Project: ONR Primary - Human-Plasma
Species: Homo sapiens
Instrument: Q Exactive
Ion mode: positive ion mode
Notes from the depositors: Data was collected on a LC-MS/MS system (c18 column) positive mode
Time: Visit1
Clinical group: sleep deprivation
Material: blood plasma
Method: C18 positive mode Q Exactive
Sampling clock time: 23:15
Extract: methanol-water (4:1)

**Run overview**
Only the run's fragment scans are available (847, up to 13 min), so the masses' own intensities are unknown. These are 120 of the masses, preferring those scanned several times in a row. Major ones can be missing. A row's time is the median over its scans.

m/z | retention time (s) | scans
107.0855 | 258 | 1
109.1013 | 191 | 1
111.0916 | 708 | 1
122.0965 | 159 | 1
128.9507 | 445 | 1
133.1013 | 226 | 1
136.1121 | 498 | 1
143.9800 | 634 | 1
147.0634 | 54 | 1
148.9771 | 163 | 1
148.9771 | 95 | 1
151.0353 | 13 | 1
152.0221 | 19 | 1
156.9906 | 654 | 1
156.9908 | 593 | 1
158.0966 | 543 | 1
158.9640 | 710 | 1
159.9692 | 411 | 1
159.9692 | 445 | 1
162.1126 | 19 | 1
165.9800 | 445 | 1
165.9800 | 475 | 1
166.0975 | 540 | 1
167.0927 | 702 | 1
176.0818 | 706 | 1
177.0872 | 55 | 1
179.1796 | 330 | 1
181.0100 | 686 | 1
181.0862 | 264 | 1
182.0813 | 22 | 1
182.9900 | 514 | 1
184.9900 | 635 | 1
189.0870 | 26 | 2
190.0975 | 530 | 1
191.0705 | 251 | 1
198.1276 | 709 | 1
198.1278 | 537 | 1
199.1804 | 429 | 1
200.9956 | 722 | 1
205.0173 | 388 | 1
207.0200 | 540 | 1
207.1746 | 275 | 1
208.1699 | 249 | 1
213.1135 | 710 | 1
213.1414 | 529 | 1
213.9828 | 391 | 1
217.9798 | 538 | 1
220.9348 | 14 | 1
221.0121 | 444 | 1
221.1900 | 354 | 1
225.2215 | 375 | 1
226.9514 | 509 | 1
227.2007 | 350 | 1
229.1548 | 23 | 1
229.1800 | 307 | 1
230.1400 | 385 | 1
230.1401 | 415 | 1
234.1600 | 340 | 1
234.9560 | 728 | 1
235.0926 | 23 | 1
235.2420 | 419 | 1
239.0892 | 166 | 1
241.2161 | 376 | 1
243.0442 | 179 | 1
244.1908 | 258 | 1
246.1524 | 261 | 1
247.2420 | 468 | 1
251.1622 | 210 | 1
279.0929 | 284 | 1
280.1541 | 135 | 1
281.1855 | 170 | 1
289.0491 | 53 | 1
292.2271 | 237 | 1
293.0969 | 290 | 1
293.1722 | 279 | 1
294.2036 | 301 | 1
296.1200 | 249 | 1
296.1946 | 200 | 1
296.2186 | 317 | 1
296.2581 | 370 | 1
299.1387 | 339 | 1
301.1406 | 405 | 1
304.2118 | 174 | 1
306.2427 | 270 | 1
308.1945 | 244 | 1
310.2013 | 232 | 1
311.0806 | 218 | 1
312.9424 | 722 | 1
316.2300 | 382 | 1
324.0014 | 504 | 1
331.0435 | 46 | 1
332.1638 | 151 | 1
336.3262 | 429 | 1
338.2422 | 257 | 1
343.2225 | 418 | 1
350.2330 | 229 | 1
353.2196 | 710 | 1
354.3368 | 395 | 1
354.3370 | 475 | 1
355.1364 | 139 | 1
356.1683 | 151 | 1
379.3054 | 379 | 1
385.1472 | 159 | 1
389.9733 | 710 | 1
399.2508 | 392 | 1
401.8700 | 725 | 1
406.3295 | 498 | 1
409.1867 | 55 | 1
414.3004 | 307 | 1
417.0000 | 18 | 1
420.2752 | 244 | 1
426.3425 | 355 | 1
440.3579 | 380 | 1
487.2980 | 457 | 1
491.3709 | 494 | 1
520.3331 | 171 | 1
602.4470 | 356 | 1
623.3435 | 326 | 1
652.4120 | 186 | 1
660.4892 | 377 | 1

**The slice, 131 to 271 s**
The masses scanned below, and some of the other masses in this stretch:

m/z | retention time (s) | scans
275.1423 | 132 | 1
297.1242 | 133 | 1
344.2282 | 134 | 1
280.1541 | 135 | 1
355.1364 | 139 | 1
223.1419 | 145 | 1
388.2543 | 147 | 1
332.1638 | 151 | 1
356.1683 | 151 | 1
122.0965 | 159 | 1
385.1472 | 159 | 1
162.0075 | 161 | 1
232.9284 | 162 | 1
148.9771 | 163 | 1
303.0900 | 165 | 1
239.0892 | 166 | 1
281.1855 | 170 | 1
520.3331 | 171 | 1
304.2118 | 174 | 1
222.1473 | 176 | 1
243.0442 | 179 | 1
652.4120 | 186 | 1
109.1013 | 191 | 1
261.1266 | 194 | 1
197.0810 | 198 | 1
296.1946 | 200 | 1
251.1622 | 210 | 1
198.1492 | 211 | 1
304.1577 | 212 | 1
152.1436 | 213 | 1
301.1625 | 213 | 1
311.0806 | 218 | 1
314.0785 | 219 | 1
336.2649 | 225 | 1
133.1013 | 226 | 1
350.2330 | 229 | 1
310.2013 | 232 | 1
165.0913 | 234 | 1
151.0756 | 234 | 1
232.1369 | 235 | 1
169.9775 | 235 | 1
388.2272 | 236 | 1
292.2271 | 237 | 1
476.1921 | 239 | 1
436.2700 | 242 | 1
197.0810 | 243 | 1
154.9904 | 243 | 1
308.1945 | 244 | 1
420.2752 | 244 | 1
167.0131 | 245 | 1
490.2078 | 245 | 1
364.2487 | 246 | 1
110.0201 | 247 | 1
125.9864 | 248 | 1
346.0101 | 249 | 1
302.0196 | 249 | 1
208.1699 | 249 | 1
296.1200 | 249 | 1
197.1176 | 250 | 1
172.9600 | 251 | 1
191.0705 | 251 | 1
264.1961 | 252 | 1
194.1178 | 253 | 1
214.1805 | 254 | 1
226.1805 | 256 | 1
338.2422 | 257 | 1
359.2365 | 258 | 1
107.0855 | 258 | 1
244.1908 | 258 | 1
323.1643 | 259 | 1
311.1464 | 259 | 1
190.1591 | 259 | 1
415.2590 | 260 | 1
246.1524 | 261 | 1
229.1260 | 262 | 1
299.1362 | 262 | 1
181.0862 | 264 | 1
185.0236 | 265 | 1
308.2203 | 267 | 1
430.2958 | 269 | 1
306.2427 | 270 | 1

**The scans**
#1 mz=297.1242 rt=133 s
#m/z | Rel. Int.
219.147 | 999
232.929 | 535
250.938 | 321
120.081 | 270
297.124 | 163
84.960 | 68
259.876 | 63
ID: Likely formula C12H22N2O3S ([M+Na]+, ion C12H22N2NaO3S+). Class: Carboxylic acids and derivatives. Another ion of the same compound would help confirm this.
Peak assignments: 297.124 = C12H22N2NaO3S+ (precursor) | 219.147 = C11H20N2NaO+ (CH2O2S lost) | 120.081 = C8H10N+

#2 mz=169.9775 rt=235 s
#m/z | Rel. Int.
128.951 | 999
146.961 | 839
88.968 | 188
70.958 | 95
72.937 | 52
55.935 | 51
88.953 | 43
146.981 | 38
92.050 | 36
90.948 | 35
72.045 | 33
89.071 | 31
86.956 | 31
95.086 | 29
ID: Reads as inorganic or metal-containing ion.

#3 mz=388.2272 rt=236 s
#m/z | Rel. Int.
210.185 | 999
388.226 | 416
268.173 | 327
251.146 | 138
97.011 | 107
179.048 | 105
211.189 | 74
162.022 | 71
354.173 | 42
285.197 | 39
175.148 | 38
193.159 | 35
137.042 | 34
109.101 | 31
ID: Candidate ion formulas, none certain: C18H34N3O4S+, score 0.11. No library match.

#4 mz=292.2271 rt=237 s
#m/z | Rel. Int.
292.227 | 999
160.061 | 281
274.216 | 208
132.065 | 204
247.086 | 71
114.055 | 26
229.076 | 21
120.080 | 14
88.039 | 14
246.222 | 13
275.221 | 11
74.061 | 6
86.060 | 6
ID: Best ion formula, uncertain: C18H30NO2+.

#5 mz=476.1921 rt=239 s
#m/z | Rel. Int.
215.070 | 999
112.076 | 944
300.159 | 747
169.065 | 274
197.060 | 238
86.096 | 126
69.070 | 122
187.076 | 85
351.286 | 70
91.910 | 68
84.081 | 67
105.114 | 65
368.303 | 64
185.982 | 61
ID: Likely formula C24H29NO9 ([M+H]+, ion C24H30NO9+).
Peak assignments: 300.159 = C18H22NO3+ (C6H8O6 lost) | 215.070 = C13H11O3+ | 197.060 = C13H9O2+ | 187.076 = C12H11O2+ | 169.065 = C12H9O+ | 112.076 = C6H10NO+ | 86.096 = C5H12N+ | 84.081 = C5H10N+ | 69.070 = C5H9+

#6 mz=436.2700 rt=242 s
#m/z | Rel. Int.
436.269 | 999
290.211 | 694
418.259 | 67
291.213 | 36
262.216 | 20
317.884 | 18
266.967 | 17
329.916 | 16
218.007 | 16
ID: Likely formula C24H37NO6 ([M+H]+, ion C24H38NO6+).
Peak assignments: 436.269 = C24H38NO6+ (precursor) | 418.259 = C24H36NO5+ (H2O lost) | 290.211 = C18H28NO2+ (C6H10O4 lost)

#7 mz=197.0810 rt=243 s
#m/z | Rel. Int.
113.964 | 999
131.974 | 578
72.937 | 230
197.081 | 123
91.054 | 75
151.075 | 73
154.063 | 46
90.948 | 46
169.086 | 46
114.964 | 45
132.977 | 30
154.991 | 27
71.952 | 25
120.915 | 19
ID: Likely formula C10H12O4 ([M+H]+, ion C10H13O4+). Some main peaks are unassigned, so the spectrum may be mixed.

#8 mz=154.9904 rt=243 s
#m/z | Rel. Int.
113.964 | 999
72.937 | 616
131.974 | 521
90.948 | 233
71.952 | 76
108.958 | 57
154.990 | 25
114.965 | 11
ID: Reads as inorganic or metal-containing ion.

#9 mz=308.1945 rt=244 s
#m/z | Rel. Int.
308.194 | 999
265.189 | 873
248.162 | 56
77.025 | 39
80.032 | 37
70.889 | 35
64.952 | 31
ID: Likely formula C14H27N3O3 ([M+Na]+, ion C14H27N3NaO3+).
Peak assignments: 308.194 = C14H27N3NaO3+ (precursor) | 265.189 = C13H26N2NaO2+ (HNCO lost) | 248.162 = C13H23NNaO2+ (CH4N2O lost)

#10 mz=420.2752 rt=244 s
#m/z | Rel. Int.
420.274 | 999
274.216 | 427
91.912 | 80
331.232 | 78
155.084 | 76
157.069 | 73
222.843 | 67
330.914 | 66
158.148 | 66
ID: Composition C24H38NO5+; not identified further. This scan alone may not settle the call.

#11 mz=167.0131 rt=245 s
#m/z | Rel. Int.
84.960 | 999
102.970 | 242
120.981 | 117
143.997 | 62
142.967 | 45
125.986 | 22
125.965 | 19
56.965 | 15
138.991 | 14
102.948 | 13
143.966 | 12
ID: Reads as inorganic or metal-containing ion.

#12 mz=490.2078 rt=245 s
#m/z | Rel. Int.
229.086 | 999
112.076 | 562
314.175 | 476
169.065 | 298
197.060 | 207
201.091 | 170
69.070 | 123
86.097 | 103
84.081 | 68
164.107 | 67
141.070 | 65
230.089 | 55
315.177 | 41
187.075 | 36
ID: Likely formula C25H31NO9 ([M+H]+, ion C25H32NO9+).
Peak assignments: 314.175 = C19H24NO3+ (C6H8O6 lost) | 229.086 = C14H13O3+ | 201.091 = C13H13O2+ | 197.060 = C13H9O2+ | 169.065 = C12H9O+ | 164.107 = C10H14NO+ | 141.070 = C11H9+ | 112.076 = C6H10NO+ | 86.097 = C5H12N+ | 84.081 = C5H10N+ | 69.070 = C5H9+
Chance of each structure for C25H31NO9 [M+H]+: COc1cc(C=CC=CC=CC(=O)N2CCCCC2)ccc1OC1OC(C(=O)O)C(O)C(O)C1O (in silico) (0.15) | not listed (0.85)

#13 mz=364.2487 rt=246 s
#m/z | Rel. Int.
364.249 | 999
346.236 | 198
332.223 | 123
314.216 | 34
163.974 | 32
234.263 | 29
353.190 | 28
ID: Likely formula C21H33NO4 ([M+H]+, ion C21H34NO4+).

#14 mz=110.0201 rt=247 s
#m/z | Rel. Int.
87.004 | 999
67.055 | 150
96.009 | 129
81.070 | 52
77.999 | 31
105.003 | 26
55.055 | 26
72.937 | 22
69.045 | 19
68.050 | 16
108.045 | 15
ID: No confident formula. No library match.

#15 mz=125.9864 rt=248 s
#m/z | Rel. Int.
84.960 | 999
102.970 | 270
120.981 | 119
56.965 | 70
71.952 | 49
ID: Reads as calcium adduct ion (CaC3H4NO2+).

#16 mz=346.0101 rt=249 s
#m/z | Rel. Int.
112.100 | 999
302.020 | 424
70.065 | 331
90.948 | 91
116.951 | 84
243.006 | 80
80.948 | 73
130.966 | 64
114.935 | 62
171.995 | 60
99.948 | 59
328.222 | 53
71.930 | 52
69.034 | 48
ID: Mass differences fit CO2 to 302.020. Low-mass fragments fit 70.065 C4H8N+. Possible markers: 70.065 (proline immonium). No confident formula. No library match.

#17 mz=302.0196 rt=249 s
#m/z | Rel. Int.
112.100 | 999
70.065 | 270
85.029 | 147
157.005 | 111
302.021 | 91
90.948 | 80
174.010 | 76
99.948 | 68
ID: Low-mass fragments fit 85.029 C4H5O2+, 70.065 C4H8N+. Possible markers: 70.065 (proline immonium). No confident formula. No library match.

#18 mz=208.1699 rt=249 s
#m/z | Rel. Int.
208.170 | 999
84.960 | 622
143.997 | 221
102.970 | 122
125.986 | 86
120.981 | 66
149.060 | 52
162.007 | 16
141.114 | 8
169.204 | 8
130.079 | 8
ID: Best ion formula, uncertain: C13H22NO+. This scan alone may not settle the call.

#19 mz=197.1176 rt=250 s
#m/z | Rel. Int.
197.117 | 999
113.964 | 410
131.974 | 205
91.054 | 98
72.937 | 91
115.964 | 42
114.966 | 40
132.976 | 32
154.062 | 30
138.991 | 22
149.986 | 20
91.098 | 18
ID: Best ion formula, uncertain: C11H17O3+. The call may need more than this one scan.

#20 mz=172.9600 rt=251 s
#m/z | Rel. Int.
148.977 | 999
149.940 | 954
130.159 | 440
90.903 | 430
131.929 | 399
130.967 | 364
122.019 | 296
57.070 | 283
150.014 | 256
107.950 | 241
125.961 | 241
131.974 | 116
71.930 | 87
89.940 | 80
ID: Reads as inorganic or metal-containing ion.

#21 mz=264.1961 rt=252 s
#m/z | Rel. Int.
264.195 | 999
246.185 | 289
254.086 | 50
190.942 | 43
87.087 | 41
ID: Likely formula C16H25NO2 ([M+H]+, ion C16H26NO2+).
Peak assignments: 264.195 = C16H26NO2+ (precursor) | 246.185 = C16H24NO+ (H2O lost)
Chance of each structure for C16H25NO2 [M+H]+: Fawcettimine, CC1CC2CC(=O)C3CCCN4CCCC23C4(O)C1 (0.35) | Lycodoline, CC1CC2CC(=O)C3CCCN4CCCC2(O)C34C1 (0.14) | Annofoline, CC1CC23C4CCCN2CCCC3C(CC4O)C1=O (0.06) | not listed (0.45)

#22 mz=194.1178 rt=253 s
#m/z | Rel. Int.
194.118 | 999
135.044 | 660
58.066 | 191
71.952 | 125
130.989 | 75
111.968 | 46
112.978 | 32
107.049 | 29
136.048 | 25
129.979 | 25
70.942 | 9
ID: Likely formula C11H16NO2 ([M]+, ion C11H16NO2+).
Peak assignments: 194.118 = C11H16NO2+ (precursor) | 135.044 = C8H7O2+ (C3H9N lost) | 107.049 = C7H7O+ (C4H9NO lost) | 58.066 = C3H8N+ (C8H8O2 lost)
Chance of each structure for C11H16NO2 [M]+: (4-carboxyphenyl)methyl-trimethylazanium, C[N+](C)(C)Cc1ccc(C(=O)O)cc1 (0.48) | (3-carboxyphenyl)methyl-trimethylazanium, C[N+](C)(C)Cc1cccc(C(=O)O)c1 (0.03) | not listed (0.49)

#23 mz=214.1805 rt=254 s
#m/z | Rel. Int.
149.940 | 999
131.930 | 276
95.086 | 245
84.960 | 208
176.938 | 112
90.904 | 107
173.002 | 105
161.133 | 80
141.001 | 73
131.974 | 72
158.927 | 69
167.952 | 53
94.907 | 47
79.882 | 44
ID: Best ion formula, uncertain: C12H24NO2+. The call may need more than this one scan. Some main peaks are unassigned, so the spectrum may be mixed.

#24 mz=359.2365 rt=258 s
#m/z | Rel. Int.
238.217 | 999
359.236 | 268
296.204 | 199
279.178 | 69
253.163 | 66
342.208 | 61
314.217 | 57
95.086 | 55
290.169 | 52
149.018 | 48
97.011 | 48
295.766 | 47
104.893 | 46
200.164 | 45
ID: Likely formula C18H34N2O3S ([M+H]+, ion C18H35N2O3S+). Class: Carboxylic acids and derivatives.
Peak assignments: 359.236 = C18H35N2O3S+ (precursor) | 296.204 = C17H30NOS+ (CH5NO2 lost) | 279.178 = C17H27OS+ | 253.163 = C15H25OS+ (C3H10N2O2 lost) | 238.217 = C15H28NO+ (C3H7NO2S lost) | 200.164 = C11H22NO2+ (C7H13NOS lost) | 149.018 = C7H5N2S+ | 97.011 = C5H5S+ | 95.086 = C7H11+

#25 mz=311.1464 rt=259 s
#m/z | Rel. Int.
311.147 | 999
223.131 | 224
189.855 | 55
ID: Composition C14H24NaO6+; not identified further. This scan alone may not settle the call.
Peak assignments: 311.147 = C14H24NaO6+ (precursor) | 223.131 = C11H20NaO3+ (C3H4O3 lost)

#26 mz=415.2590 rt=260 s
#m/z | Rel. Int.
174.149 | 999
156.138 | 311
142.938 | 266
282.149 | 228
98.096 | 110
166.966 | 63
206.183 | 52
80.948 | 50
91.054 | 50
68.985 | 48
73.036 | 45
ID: Best ion formula, uncertain: C24H35N2O4+. This scan alone may not settle the call.
Peak assignments: 282.149 = C18H20NO2+ (C6H15NO2 lost) | 174.149 = C9H20NO2+ | 156.138 = C9H18NO+ | 98.096 = C6H12N+ | 91.054 = C7H7+

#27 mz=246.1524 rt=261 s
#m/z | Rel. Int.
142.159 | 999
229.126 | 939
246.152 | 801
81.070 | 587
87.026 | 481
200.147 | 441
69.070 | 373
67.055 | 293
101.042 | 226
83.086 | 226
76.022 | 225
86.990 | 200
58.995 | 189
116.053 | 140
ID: Likely 2-octyl-1,3-thiazolidine-4-carboxylic acid, CCCCCCCCC1NC(C(=O)O)CS1 (C12H23NO2S, [M+H]+). Class: Carboxylic acids and derivatives.
Peak assignments: 246.152 = C12H24NO2S+ (precursor) | 229.126 = C12H21O2S+ (NH3 lost) | 200.147 = C11H22NS+ (CH2O2 lost) | 142.159 = C9H20N+ (C3H4O2S lost) | 116.053 = C5H10NS+ (C7H14O2 lost) | 101.042 = C5H9S+ (C7H15NO2 lost) | 87.026 = C4H7S+ (C8H17NO2 lost) | 86.990 = C3H3OS+ (C9H21NO lost) | 83.086 = C6H11+ (C6H13NO2S lost) | 81.070 = C6H9+ (C6H15NO2S lost) | 76.022 = C2H6NS+ (C10H18O2 lost) | 69.070 = C5H9+ (C7H15NO2S lost) | 67.055 = C5H7+ (C7H17NO2S lost) | 58.995 = C2H3S+ (C10H21NO2 lost)
Chance of each structure for C12H23NO2S [M+H]+: 2-octyl-1,3-thiazolidine-4-carboxylic acid, CCCCCCCCC1NC(C(=O)O)CS1 (0.70) | not listed (0.30)

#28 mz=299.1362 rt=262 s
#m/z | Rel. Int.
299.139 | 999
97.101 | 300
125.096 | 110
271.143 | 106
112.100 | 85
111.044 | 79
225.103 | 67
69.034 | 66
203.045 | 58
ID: Best ion formula, uncertain: C17H19N2O3+.
Peak assignments: 299.139 = C17H19N2O3+ (precursor) | 271.143 = C16H19N2O2+ (CO lost) | 225.103 = C14H13N2O+ (C3H6O2 lost) | 203.045 = C10H7N2O3+ (C7H12 lost) | 125.096 = C8H13O+ (C9H6N2O2 lost) | 111.044 = C6H7O2+ (C11H12N2O lost) | 97.101 = C7H13+ | 69.034 = C4H5O+

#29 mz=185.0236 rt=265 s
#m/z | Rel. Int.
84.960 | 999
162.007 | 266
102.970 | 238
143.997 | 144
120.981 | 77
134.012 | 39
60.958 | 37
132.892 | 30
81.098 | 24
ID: Reads as calcium adduct ion (CaC5H9N2O3+).

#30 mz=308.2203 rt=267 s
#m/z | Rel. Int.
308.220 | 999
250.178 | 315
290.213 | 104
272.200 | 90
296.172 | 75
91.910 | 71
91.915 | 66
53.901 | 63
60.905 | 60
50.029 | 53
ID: Best ion formula, uncertain: C16H31NNaO3+. This scan alone may not settle the call.

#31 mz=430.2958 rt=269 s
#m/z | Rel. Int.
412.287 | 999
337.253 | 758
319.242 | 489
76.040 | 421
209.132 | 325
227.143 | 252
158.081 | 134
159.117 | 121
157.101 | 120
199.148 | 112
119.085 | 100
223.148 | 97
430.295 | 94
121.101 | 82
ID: Composition C26H40NO4+; not identified further. Class: Steroids and steroid derivatives.
Peak assignments: 430.295 = C26H40NO4+ (precursor) | 337.253 = C24H33O+ (C2H7NO3 lost) | 319.242 = C24H31+ | 227.143 = C16H19O+ | 223.148 = C17H19+ | 209.132 = C16H17+ | 199.148 = C15H19+ | 159.117 = C12H15+ | 158.081 = C7H12NO3+ | 157.101 = C12H13+ | 121.101 = C9H13+ | 119.085 = C9H11+ | 76.040 = C2H6NO2+

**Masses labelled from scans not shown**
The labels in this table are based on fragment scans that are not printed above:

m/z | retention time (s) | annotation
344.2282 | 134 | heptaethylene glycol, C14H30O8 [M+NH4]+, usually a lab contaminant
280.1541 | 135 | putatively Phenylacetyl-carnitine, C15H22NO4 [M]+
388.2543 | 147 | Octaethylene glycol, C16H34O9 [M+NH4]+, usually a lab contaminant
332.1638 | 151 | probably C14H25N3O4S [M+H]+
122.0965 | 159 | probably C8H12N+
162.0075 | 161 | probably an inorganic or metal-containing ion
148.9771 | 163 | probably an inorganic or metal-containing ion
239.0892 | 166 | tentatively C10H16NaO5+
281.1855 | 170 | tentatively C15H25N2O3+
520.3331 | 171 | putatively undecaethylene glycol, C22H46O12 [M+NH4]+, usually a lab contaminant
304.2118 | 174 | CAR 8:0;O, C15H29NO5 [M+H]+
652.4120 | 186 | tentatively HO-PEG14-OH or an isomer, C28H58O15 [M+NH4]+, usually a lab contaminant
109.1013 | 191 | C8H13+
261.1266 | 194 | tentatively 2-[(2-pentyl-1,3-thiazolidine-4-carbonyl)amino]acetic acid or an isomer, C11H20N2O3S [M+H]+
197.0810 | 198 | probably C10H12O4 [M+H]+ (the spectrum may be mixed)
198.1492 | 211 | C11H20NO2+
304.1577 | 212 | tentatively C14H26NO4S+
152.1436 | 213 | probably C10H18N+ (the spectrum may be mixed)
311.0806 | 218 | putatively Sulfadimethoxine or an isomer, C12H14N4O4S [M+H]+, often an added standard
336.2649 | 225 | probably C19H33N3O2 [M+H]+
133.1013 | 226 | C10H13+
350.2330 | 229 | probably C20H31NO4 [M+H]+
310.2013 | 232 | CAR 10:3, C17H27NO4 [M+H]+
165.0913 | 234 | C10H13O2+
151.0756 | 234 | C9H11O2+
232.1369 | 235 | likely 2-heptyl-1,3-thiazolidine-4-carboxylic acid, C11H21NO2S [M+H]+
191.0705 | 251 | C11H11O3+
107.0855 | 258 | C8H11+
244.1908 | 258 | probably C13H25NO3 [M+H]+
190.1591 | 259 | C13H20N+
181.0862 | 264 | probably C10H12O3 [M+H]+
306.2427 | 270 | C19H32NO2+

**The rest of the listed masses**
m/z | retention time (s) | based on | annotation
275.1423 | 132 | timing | probably [M+H]+ of the molecule that gives 297.1242 (C12H22N2O3S)
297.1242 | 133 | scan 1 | probably C12H22N2O3S [M+Na]+
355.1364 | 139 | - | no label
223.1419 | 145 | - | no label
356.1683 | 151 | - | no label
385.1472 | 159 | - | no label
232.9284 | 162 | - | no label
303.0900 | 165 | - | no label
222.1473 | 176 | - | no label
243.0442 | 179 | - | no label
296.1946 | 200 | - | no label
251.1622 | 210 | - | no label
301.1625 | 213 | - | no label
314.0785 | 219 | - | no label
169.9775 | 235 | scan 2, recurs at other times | probably an inorganic or metal-containing ion (perhaps background, or a peak's tail)
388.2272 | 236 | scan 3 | no label
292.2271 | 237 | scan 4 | tentatively C18H30NO2+
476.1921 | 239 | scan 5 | probably C24H29NO9 [M+H]+
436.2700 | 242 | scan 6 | probably C24H37NO6 [M+H]+
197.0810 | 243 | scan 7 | probably C10H12O4 [M+H]+ (the spectrum may be mixed)
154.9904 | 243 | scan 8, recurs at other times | probably an inorganic or metal-containing ion (perhaps background, or a peak's tail)
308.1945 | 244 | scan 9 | probably C14H27N3O3 [M+Na]+
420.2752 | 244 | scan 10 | probably C24H38NO5+
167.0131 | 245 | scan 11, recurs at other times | probably an inorganic or metal-containing ion (perhaps background, or a peak's tail)
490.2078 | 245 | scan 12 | probably C25H31NO9 [M+H]+
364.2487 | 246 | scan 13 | probably C21H33NO4 [M+H]+
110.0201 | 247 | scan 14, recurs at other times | no label (perhaps background, or a peak's tail)
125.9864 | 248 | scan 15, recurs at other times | probably a calcium adduct ion (perhaps background, or a peak's tail)
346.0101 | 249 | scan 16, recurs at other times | no label (perhaps background, or a peak's tail)
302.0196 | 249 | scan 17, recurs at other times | no label (perhaps background, or a peak's tail)
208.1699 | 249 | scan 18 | tentatively C13H22NO+
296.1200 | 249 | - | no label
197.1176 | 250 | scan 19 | tentatively C11H17O3+
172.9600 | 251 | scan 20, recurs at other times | probably an inorganic or metal-containing ion (perhaps background, or a peak's tail)
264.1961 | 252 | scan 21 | probably C16H25NO2 [M+H]+
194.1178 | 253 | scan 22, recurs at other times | probably C11H16NO2 [M]+ (perhaps background, or a peak's tail)
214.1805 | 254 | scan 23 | tentatively C12H24NO2+ (the spectrum may be mixed)
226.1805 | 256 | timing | probably [M+H-H2O]+ of the molecule that gives 244.1908 (C13H25NO3)
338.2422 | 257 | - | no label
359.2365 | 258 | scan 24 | probably C18H34N2O3S [M+H]+
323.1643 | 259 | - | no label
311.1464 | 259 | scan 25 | probably C14H24NaO6+
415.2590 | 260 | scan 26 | tentatively C24H35N2O4+
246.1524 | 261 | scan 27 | likely 2-octyl-1,3-thiazolidine-4-carboxylic acid, C12H23NO2S [M+H]+
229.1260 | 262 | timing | probably [M+H-NH3]+ of the molecule that gives 246.1524 (likely 2-octyl-1,3-thiazolidine-4-carboxylic acid)
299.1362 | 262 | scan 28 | tentatively C17H19N2O3+
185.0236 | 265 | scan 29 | probably a calcium adduct ion
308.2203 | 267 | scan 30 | tentatively C16H31NNaO3+
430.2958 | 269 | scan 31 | C26H40NO4+

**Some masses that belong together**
- At 133 s, 2 masses probably come from one molecule, C12H22N2O3S: 297.1242 [M+Na]+ and 275.1423 [M+H]+.
- At 258 s, 2 masses probably come from one molecule, C13H25NO3: 244.1908 [M+H]+ and 226.1805 [M+H-H2O]+.
- At 261 s, 2 masses probably come from one molecule, likely 2-octyl-1,3-thiazolidine-4-carboxylic acid (C12H23NO2S): 246.1524 [M+H]+ and 229.1260 [M+H-NH3]+.